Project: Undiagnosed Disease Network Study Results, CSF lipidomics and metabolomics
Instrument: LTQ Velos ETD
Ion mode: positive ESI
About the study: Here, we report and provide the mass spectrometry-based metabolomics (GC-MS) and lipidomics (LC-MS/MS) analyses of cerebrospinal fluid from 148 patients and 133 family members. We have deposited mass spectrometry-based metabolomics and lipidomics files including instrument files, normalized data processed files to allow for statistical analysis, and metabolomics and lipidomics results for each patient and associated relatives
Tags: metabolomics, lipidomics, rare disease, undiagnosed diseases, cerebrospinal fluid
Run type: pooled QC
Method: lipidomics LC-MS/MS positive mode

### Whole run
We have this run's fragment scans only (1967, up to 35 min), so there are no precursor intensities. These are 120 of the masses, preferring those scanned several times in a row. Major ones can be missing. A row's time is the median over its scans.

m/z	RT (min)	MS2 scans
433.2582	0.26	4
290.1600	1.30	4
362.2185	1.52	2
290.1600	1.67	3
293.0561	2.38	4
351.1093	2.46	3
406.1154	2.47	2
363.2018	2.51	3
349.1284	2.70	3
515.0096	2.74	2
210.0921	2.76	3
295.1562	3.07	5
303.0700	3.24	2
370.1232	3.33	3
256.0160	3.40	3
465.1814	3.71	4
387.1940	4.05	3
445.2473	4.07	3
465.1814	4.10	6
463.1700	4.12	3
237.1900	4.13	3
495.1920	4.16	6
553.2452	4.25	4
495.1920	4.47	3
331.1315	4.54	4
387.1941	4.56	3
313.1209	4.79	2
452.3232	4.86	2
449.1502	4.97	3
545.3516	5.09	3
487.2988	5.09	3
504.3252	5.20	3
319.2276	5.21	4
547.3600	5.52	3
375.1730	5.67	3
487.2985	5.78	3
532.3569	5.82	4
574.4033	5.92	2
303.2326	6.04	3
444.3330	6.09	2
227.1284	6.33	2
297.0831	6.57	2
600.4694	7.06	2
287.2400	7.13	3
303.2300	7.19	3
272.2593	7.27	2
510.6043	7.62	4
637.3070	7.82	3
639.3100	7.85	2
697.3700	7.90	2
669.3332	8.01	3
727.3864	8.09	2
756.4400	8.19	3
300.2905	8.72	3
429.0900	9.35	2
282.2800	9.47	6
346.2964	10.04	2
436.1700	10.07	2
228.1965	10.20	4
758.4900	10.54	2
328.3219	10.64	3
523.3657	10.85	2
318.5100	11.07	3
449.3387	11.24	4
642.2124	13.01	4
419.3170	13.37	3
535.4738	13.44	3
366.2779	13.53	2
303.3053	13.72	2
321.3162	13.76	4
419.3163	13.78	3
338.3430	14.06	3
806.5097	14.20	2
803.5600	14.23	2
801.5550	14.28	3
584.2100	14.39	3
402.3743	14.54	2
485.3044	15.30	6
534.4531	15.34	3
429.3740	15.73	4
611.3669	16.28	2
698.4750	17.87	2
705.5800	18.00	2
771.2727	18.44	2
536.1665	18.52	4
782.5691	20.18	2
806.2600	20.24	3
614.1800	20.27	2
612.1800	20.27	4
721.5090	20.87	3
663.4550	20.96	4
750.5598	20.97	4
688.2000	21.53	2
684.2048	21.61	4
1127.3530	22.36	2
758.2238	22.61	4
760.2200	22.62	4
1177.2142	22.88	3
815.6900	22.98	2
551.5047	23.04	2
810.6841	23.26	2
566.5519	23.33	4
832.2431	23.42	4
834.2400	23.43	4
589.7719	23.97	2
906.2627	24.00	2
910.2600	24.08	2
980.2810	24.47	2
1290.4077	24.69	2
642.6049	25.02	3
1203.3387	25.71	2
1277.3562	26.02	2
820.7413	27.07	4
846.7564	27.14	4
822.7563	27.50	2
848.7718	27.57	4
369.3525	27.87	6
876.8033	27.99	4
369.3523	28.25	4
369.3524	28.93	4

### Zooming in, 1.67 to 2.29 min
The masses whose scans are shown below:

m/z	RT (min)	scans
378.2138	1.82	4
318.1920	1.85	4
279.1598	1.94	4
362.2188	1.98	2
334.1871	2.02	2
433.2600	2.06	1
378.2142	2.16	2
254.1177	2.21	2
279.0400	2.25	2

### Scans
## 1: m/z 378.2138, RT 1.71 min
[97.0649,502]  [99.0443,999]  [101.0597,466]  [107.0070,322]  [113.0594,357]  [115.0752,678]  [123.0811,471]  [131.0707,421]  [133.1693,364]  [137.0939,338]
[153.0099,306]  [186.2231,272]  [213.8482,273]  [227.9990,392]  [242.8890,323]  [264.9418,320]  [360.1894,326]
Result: Best ion formula, uncertain: C17H32NO8+. This scan alone may not settle the call. (p = 0.75).
Assigned peaks:
- 186.2231 C12H28N+
- 131.0707 C6H11O3+
- 123.0811 C8H11O+
- 115.0752 C6H11O2+
- 113.0594 C6H9O2+
- 101.0597 C5H9O2+
- 99.0443 C5H7O2+
- 97.0649 C6H9O+

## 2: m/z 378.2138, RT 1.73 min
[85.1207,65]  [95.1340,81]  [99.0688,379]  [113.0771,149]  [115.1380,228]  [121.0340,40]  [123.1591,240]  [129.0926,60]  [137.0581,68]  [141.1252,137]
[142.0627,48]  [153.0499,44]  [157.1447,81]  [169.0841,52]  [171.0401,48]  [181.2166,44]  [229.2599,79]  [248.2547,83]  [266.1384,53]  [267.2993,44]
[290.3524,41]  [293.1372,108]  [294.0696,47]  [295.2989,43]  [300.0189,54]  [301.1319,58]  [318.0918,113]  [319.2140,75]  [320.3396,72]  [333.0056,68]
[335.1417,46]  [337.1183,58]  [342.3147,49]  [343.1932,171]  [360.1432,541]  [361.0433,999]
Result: Best ion formula, uncertain: C17H32NO8+. This scan alone may not settle the call.

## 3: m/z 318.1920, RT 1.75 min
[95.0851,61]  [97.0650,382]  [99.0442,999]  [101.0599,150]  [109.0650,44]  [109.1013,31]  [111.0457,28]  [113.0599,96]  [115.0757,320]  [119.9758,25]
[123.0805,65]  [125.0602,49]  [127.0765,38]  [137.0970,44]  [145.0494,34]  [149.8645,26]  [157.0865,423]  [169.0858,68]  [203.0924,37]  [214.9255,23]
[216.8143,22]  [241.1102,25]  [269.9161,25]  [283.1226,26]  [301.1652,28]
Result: C15H28NO6+; most likely C15H24O6 as [M+NH4]+. No structure assigned. (p = 0.93).
Assigned peaks:
- 169.0858 C9H13O3+
- 157.0865 C8H13O3+
- 137.0970 C9H13O+
- 125.0602 C7H9O2+
- 123.0805 C8H11O+
- 115.0757 C6H11O2+
- 113.0599 C6H9O2+
- 109.0650 C7H9O+
- 101.0599 C5H9O2+
- 99.0442 C5H7O2+
- 97.0650 C6H9O+
- 95.0851 C7H11+

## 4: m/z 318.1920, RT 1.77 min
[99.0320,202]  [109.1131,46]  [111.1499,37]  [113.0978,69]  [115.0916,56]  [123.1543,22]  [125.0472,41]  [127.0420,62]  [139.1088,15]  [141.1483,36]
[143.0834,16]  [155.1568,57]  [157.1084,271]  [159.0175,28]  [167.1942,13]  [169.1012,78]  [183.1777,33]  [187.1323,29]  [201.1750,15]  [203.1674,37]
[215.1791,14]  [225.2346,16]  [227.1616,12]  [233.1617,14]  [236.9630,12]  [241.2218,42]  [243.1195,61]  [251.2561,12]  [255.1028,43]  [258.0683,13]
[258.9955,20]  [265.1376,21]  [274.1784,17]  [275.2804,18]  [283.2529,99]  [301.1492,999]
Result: Composition C15H28NO6+; not identified further. This scan alone may not settle the call.

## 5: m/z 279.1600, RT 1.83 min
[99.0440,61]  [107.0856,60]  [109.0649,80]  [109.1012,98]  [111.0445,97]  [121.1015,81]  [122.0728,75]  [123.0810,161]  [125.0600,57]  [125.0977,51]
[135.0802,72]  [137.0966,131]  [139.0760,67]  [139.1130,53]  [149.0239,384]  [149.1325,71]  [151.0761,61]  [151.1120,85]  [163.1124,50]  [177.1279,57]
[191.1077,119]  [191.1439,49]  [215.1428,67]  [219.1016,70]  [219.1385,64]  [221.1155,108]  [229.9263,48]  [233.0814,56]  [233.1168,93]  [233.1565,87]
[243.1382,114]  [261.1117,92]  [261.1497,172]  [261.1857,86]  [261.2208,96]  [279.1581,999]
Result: C16H23O4+; most likely C16H22O4 as [M+H]+. No structure assigned. (p = 0.85).
Assigned peaks:
- 279.1581 precursor
- 261.1497 C16H21O3+ (loss of H2O)
- 243.1382 C16H19O2+ (loss of 2 H2O)
- 219.1385 C14H19O2+ (loss of C2H4O2)
- 219.1016 C13H15O3+ (loss of C3H8O)
- 191.1439 C13H19O+ (loss of C3H4O3)
- 191.1077 C12H15O2+ (loss of C4H8O2)
- 177.1279 C12H17O+
- 163.1124 C11H15O+
- 151.1120 C10H15O+
- 151.0761 C9H11O2+
- 149.1325 C11H17+
- 149.0239 C8H5O3+
- 139.1130 C9H15O+
- 139.0760 C8H11O2+
- 137.0966 C9H13O+
- 135.0802 C9H11O+
- 125.0600 C7H9O2+
- 123.0810 C8H11O+
- 122.0728 C8H10O+•
- 121.1015 C9H13+
- 111.0445 C6H7O2+
- 109.1012 C8H13+
- 109.0649 C7H9O+
- 107.0856 C8H11+
- 99.0440 C5H7O2+
Possible structures for C16H22O4 [M+H]+ (probability):
- Dibutyl phthalate, CCCCOC(=O)c1ccccc1C(=O)OCCCC, p=0.14
- 3-[8-(2-oxooxolan-3-ylidene)octylidene]oxolan-2-one, O=C1OCCC1=CCCCCCCC=C1CCOC1=O, p=0.03
- other, p=0.83

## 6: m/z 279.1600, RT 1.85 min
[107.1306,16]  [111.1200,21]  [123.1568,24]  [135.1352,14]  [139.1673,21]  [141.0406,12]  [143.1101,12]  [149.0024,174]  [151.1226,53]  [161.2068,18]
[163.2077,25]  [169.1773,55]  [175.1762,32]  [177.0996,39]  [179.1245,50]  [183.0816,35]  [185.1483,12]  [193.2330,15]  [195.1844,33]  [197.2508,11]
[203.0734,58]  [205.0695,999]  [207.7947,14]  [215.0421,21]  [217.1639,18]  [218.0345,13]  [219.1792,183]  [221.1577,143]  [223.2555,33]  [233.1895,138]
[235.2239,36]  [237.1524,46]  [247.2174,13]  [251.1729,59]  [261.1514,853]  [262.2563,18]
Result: Best ion formula, uncertain: C16H23O4+.

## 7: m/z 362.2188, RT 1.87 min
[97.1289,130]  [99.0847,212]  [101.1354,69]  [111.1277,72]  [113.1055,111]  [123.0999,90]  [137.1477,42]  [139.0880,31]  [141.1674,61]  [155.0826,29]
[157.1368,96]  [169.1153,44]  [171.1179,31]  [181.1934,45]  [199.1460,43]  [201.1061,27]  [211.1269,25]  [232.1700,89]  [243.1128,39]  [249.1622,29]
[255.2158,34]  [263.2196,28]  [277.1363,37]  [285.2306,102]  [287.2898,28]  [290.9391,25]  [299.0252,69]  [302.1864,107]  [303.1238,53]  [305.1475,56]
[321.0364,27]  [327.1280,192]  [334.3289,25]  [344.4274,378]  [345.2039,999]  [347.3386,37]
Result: Best ion formula, uncertain: C17H32NO7+. This scan alone may not settle the call. Much of the strong signal is not assigned to this ion.

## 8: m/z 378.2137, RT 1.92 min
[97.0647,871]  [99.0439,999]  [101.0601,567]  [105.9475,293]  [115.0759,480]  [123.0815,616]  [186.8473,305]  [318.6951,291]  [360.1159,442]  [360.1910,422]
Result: C17H32NO8+; most likely C17H28O8 as [M+NH4]+. No structure assigned. This scan alone may not settle the call. (p = 0.70).
Assigned peaks:
- 123.0815 C8H11O+
- 115.0759 C6H11O2+
- 101.0601 C5H9O2+
- 99.0439 C5H7O2+
- 97.0647 C6H9O+

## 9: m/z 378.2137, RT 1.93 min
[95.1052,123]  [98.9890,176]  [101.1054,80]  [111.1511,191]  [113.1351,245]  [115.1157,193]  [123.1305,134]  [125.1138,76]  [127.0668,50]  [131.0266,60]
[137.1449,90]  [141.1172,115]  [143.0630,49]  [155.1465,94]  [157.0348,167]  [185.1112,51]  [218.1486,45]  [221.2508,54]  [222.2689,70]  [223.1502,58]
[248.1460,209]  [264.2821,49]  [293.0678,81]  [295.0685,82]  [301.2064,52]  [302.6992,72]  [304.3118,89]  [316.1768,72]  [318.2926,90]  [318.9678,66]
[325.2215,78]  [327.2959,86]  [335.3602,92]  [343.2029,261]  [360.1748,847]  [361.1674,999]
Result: Best ion formula, uncertain: C17H32NO8+. This scan alone may not settle the call.

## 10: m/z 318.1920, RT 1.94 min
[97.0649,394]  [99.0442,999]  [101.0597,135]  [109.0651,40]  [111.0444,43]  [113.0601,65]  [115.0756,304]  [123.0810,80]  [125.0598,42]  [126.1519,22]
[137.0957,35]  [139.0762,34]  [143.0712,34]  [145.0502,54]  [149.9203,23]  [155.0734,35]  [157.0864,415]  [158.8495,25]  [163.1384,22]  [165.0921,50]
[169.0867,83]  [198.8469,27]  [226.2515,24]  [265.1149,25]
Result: C15H28NO6+; most likely C15H24O6 as [M+NH4]+. No structure assigned. (p = 0.93).
Assigned peaks:
- 169.0867 C9H13O3+
- 165.0921 C10H13O2+
- 157.0864 C8H13O3+
- 145.0502 C6H9O4+
- 125.0598 C7H9O2+
- 123.0810 C8H11O+
- 115.0756 C6H11O2+
- 113.0601 C6H9O2+
- 111.0444 C6H7O2+
- 101.0597 C5H9O2+
- 99.0442 C5H7O2+
- 97.0649 C6H9O+

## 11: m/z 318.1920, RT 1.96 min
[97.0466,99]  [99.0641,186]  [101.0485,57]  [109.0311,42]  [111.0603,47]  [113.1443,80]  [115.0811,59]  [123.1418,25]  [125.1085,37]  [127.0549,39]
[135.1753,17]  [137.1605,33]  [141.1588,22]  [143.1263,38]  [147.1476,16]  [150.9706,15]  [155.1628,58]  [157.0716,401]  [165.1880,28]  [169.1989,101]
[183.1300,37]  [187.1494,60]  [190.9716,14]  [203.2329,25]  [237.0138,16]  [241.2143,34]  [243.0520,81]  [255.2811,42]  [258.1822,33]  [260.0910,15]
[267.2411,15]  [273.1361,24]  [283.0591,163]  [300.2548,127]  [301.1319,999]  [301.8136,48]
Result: Composition C15H28NO6+; not identified further. This scan alone may not settle the call. Much of the strong signal is not assigned to this ion.

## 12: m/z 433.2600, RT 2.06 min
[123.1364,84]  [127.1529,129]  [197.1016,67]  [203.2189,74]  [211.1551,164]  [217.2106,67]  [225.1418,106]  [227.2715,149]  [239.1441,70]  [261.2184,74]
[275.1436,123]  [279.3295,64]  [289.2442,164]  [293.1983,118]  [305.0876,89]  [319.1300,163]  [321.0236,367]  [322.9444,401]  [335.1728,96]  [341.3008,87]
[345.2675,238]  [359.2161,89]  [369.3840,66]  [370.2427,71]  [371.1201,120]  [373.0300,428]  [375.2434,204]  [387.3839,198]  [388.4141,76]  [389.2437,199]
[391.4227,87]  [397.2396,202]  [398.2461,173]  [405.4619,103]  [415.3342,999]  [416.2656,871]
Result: Best ion formula, uncertain: C25H37O6+. Much of the strong signal is not assigned to this ion.

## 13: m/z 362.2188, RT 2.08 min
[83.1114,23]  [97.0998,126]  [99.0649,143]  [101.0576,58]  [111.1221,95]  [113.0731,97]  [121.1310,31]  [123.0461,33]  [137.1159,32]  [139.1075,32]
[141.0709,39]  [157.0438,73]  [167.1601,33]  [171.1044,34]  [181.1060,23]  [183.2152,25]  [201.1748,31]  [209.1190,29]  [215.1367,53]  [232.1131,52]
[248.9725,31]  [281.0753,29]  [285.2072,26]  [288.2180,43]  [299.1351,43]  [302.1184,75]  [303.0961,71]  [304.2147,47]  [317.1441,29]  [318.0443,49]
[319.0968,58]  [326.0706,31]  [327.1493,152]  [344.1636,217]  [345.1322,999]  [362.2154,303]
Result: Composition C17H32NO7+; not identified further. This scan alone may not settle the call. Much of the strong signal is not assigned to this ion.

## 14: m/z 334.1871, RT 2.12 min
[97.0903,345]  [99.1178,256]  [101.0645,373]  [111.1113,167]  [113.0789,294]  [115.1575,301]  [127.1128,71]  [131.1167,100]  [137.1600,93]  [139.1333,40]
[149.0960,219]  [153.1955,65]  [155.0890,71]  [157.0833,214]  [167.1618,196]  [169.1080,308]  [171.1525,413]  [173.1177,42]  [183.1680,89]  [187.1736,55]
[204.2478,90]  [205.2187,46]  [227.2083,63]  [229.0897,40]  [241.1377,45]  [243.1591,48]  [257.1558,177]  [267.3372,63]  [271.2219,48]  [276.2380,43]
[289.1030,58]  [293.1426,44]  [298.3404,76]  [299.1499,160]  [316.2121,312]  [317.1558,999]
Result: Precursor loses H2O + NH3 to 299.1499. Fragments with one fitting formula: 127.1128 C8H15O+, 99.1178 C7H15+.

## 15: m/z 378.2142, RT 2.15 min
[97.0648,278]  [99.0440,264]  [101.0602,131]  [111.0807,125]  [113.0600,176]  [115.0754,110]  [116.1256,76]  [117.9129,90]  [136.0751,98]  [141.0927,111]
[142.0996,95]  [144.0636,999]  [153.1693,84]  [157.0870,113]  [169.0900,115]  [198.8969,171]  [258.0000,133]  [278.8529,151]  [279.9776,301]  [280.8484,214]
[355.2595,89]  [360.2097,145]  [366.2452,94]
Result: Best ion formula, uncertain: C17H32NO8+. This scan alone may not settle the call.

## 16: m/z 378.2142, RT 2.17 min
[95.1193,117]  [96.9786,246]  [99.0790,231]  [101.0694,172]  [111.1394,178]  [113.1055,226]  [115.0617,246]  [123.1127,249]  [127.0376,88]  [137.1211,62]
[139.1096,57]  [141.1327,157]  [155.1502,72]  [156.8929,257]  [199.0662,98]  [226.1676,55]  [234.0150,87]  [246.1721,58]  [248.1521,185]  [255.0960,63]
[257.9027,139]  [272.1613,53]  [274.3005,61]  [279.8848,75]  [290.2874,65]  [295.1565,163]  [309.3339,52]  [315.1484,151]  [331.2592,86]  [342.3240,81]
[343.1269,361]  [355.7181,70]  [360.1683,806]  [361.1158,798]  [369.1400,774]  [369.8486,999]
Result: Best ion formula, uncertain: C17H32NO8+. This scan alone may not settle the call. Much of the strong signal is not assigned to this ion.

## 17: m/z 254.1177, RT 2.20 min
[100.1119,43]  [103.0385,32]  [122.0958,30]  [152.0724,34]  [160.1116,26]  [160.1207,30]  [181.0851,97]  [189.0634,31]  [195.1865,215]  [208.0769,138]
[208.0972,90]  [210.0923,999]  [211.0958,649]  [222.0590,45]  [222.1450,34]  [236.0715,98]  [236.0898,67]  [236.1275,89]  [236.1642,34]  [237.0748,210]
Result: Best ion formula, uncertain: C16H16NO2+. This scan alone may not settle the call. (p = 0.68).
Assigned peaks:
- 210.0923 C14H12NO+ (loss of C2H4O)
- 208.0769 C14H10NO+ (loss of C2H6O)
Possible structures for C16H15NO2 [M+H]+ (probability):
- tesimide, O=C1NC(=O)C2=C(CCCC2)C1=Cc1ccccc1, p=0.34
- other, p=0.66

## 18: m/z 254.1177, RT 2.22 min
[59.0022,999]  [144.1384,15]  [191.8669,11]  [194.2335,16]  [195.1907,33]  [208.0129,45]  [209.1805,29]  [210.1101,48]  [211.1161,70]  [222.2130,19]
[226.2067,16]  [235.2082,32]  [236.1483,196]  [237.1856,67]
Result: Best ion formula, uncertain: C16H16NO2+. This scan alone may not settle the call. Much of the strong signal is not assigned to this ion.

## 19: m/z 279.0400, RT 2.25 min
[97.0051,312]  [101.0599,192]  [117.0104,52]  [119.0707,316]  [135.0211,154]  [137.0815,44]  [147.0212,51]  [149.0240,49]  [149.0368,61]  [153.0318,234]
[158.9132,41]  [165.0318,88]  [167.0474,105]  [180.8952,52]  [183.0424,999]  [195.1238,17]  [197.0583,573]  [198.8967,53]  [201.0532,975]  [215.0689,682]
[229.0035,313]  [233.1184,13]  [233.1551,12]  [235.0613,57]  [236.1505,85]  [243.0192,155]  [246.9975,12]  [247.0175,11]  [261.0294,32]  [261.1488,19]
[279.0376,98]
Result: Tentative formulas, best first: C6H17O8P2+, score 0.78. If right, neutral C6H16O8P2, [M+H]+. Under C6H17O8P2+: fragment formulas: 243.0192 C6H13O6P2+, 229.0035 C5H11O6P2+, 197.0583 C6H14O5P+, 183.0424 C5H12O5P+, 167.0474 C5H12O4P+, 165.0318 C5H10O4P+, 153.0318 C4H10O4P+, 149.0368 C5H10O3P+, 147.0212 C5H8O3P+, 137.0815 C5H13O4+, 135.0211 C4H8O3P+, 119.0707 C5H11O3+, 101.0599 C5H9O2+, 97.0051 CH6O3P+. Precursor loses 2 H2O to 243.0192.

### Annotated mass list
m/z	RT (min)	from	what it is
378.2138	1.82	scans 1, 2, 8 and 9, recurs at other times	probably C17H28O8 [M+NH4]+ (perhaps background, or a peak's tail)
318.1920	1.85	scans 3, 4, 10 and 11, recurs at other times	probably C15H24O6 [M+NH4]+ (perhaps background, or a peak's tail)
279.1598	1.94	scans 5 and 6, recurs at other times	probably C16H22O4 [M+H]+ (perhaps background, or a peak's tail)
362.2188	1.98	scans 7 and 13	tentatively C17H32NO7+ (the spectrum may be mixed)
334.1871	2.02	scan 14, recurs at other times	not assigned (perhaps background, or a peak's tail)
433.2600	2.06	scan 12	tentatively C25H37O6+ (the spectrum may be mixed)
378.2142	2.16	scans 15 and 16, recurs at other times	tentatively C17H32NO8+ (perhaps background, or a peak's tail)
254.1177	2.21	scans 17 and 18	tentatively C16H16NO2+
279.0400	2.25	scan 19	not assigned